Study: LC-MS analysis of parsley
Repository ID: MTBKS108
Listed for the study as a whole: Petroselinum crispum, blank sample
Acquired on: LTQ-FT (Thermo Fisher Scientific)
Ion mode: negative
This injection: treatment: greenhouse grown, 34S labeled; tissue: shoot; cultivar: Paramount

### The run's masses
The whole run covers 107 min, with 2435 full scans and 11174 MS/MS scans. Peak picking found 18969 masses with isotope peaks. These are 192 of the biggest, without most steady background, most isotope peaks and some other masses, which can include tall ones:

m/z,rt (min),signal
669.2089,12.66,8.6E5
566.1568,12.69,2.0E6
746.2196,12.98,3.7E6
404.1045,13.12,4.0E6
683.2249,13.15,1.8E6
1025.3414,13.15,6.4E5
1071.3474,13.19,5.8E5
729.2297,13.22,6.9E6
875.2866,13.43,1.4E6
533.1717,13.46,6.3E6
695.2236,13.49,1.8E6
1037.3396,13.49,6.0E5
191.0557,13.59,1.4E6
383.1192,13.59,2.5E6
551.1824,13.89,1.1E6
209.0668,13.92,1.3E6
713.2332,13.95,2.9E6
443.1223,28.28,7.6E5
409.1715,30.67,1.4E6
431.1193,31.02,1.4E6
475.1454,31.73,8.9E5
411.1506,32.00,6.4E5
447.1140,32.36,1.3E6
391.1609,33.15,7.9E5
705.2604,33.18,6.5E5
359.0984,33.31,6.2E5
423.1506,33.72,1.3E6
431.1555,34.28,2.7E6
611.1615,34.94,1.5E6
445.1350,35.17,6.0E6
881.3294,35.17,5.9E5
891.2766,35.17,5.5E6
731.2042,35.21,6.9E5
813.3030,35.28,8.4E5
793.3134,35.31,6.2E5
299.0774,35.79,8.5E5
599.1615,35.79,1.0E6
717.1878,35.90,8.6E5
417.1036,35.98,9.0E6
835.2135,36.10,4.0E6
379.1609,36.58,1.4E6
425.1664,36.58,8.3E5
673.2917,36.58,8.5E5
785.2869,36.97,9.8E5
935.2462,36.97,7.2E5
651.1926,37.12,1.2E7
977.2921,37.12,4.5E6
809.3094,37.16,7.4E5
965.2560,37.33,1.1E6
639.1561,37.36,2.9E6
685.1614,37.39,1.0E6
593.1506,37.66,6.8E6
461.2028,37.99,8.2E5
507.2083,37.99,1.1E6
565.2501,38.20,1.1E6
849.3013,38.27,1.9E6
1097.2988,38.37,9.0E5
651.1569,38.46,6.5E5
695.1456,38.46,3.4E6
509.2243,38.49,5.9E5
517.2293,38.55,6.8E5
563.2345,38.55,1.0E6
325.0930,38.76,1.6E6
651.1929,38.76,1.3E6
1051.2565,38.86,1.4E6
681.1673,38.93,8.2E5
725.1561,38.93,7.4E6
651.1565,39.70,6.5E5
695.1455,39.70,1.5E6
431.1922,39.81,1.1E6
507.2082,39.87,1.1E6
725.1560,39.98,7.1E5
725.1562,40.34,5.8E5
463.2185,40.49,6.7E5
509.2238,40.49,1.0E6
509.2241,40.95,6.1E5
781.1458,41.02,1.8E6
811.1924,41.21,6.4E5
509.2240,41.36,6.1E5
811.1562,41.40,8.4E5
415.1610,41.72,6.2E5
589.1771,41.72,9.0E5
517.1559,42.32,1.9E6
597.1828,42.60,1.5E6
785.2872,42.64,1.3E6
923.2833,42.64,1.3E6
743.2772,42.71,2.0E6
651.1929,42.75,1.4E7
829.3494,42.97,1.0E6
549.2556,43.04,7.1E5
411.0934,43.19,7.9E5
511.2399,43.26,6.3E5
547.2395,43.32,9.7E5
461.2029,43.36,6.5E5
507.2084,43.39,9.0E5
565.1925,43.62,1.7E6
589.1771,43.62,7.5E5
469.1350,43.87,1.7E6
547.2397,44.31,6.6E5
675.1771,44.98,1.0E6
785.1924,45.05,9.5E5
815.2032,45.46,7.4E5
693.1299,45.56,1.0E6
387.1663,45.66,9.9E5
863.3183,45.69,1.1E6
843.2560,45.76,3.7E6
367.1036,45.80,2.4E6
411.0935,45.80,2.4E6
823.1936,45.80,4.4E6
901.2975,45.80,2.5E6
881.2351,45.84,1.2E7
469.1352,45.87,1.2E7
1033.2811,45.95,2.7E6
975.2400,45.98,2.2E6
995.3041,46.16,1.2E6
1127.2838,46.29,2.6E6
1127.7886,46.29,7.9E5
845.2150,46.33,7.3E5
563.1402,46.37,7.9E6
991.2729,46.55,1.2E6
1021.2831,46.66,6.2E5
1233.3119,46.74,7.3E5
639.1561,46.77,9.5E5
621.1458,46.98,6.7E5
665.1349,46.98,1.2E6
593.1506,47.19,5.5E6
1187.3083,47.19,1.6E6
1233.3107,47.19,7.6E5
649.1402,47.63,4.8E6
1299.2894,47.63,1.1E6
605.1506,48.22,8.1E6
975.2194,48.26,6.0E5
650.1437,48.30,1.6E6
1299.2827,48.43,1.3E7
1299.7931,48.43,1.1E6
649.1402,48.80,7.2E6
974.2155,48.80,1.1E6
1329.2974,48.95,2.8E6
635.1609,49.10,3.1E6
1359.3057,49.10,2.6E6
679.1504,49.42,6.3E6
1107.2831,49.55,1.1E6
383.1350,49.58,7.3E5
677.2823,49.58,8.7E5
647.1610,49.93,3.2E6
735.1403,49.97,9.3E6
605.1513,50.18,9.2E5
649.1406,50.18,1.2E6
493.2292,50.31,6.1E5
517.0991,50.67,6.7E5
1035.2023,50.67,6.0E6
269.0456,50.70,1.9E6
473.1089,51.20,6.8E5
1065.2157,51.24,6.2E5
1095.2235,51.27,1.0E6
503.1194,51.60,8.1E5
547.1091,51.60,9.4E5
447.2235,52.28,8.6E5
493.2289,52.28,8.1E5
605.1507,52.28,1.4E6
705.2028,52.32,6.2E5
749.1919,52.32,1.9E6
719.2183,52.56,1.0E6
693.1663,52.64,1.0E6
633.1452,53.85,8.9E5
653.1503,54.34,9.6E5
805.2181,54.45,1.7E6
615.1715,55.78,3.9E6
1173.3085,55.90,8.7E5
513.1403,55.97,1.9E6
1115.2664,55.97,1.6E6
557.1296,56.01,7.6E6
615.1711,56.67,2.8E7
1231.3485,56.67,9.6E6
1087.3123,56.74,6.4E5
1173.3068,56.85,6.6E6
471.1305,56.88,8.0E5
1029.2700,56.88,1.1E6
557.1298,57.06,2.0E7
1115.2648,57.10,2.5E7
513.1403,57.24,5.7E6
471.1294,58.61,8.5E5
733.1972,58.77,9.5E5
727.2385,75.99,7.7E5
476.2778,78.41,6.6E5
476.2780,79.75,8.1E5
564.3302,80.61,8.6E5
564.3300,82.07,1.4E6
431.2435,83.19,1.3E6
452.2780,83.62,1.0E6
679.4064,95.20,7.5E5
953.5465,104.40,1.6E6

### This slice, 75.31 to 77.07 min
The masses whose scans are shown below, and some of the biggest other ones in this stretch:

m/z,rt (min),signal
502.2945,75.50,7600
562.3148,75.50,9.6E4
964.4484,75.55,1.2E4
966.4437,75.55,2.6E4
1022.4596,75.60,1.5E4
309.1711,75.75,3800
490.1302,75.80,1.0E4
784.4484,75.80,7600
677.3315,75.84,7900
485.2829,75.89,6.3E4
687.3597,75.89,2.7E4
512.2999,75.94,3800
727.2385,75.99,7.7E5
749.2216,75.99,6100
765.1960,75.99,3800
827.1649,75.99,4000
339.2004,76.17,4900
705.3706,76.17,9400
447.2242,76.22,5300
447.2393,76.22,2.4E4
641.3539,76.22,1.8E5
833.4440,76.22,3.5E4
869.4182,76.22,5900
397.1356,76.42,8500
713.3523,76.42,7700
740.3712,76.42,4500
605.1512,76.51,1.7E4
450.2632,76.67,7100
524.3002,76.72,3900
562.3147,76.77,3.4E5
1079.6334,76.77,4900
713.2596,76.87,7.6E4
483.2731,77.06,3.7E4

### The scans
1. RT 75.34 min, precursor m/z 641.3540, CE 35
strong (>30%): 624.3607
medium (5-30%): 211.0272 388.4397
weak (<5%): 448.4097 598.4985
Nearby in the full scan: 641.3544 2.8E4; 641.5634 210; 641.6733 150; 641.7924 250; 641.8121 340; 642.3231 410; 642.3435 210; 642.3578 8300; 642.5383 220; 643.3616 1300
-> Tentative composition C33H53O12-. This scan alone may not settle the call. Some main peaks are unassigned, so the spectrum may be mixed.

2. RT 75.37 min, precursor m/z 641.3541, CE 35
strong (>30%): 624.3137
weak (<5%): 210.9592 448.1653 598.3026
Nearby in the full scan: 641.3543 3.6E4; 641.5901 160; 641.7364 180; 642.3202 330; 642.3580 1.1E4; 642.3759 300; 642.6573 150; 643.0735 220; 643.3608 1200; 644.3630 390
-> Tentative composition C33H53O12-. This scan alone may not settle the call.

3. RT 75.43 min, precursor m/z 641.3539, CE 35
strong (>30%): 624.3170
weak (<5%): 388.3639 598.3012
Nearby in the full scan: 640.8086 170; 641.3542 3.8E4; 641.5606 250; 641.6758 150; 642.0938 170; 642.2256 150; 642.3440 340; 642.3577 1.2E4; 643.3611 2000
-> Tentative composition C33H53O12-. This scan alone may not settle the call.

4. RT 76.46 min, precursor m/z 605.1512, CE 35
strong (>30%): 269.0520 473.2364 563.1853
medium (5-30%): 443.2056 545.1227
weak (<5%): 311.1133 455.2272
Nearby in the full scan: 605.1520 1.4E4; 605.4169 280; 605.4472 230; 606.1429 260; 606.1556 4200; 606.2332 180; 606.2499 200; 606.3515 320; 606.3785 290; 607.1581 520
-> Composition C28H29O15-; not identified further. This scan alone may not settle the call. Some main peaks are unassigned, so the spectrum may be mixed.

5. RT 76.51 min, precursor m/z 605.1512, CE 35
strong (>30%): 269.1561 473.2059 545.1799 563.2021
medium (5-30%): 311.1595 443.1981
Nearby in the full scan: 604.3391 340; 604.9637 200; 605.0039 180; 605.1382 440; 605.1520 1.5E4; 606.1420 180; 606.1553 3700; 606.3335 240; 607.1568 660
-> Composition C28H29O15-; not identified further. This scan alone may not settle the call. Some main peaks are unassigned, so the spectrum may be mixed.

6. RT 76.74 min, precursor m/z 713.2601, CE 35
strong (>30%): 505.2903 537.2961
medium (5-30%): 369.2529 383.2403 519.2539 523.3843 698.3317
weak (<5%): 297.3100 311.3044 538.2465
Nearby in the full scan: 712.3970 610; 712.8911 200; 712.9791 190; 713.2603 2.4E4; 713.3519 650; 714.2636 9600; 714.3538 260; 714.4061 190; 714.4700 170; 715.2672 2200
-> Composition C40H41O12-; not identified further. This scan alone may not settle the call.

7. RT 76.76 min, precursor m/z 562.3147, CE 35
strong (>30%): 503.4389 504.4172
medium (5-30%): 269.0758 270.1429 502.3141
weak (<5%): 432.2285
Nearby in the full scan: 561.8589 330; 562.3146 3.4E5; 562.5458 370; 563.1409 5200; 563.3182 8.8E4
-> Tentative composition C27H49NO9P-. Some main peaks are unassigned, so the spectrum may be mixed.

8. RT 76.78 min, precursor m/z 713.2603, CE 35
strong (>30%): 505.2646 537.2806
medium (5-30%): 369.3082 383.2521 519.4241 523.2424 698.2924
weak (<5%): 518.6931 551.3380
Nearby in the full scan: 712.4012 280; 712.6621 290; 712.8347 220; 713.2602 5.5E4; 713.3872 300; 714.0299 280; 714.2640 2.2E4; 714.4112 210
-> Composition C40H41O12-; not identified further. This scan alone may not settle the call.

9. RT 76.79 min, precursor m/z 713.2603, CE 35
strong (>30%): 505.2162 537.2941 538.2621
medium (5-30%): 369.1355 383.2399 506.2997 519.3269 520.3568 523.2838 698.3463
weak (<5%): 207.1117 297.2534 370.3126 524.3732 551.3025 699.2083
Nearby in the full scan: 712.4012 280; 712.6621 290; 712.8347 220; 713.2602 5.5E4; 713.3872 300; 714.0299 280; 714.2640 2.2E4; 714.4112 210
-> Composition C40H41O12-; not identified further. This scan alone may not settle the call.

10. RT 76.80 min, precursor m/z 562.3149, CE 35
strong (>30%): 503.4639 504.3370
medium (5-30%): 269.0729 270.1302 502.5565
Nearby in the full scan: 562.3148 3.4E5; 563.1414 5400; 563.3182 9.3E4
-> Tentative composition C27H49NO9P-. Some main peaks are unassigned, so the spectrum may be mixed.

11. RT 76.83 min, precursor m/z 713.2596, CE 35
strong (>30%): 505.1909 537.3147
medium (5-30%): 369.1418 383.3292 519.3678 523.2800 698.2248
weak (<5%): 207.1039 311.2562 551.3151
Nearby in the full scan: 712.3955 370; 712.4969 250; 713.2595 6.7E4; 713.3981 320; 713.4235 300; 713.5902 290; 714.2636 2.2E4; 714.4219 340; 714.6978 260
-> Composition C40H41O12-; not identified further. This scan alone may not settle the call. Some main peaks are unassigned, so the spectrum may be mixed.

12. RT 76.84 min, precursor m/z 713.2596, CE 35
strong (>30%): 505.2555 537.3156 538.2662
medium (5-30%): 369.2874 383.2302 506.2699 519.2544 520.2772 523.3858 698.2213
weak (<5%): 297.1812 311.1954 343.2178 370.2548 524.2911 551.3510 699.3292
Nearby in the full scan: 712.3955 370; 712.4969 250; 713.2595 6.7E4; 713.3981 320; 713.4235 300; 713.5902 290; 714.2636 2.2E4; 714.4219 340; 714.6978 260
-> Composition C40H41O12-; not identified further. This scan alone may not settle the call. Some main peaks are unassigned, so the spectrum may be mixed.

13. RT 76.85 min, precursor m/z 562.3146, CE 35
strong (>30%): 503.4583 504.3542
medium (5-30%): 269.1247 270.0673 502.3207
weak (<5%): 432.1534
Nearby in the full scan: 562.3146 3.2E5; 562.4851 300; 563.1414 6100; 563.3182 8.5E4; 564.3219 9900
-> Tentative composition C27H49NO9P-. Another ion of the same compound would help confirm this. Some main peaks are unassigned, so the spectrum may be mixed.

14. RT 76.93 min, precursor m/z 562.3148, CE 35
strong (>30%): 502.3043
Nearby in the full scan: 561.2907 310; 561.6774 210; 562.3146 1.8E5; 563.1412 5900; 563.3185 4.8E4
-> Tentative composition C27H49NO9P-. Another ion of the same compound would help confirm this.

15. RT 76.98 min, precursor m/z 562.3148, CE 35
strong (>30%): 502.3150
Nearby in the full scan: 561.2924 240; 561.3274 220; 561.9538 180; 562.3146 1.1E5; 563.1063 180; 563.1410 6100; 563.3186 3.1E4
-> Tentative composition C27H49NO9P-. Another ion of the same compound would help confirm this.

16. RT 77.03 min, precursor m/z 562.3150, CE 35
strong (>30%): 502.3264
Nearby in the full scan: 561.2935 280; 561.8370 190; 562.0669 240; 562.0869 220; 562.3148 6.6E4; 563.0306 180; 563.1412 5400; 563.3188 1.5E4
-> Tentative composition C27H49NO9P-. Another ion of the same compound would help confirm this.

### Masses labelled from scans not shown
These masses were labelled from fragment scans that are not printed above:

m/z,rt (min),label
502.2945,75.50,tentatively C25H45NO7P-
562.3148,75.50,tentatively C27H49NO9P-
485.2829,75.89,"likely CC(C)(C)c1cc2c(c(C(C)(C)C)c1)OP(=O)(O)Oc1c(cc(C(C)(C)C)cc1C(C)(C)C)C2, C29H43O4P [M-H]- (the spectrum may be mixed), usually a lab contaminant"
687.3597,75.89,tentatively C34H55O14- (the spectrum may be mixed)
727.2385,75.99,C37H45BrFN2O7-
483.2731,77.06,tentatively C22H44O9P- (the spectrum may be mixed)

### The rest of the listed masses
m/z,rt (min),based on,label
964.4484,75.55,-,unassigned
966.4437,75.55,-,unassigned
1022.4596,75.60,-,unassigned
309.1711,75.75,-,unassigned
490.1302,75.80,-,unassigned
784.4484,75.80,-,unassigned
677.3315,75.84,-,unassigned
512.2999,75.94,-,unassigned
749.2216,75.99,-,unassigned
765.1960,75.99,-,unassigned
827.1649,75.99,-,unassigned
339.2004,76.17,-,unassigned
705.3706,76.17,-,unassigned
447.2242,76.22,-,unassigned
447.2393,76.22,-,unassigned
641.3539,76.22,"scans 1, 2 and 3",tentatively C33H53O12- (the spectrum may be mixed)
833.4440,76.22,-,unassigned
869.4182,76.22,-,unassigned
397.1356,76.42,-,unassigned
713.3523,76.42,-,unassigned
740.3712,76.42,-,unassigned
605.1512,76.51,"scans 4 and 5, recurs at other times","probably C28H29O15- (the spectrum may be mixed) (perhaps background, or a peak's tail)"
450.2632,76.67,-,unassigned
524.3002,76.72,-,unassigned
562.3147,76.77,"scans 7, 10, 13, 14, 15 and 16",tentatively C27H49NO9P- (the spectrum may be mixed)
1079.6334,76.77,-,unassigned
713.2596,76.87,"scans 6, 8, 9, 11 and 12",probably C40H41O12-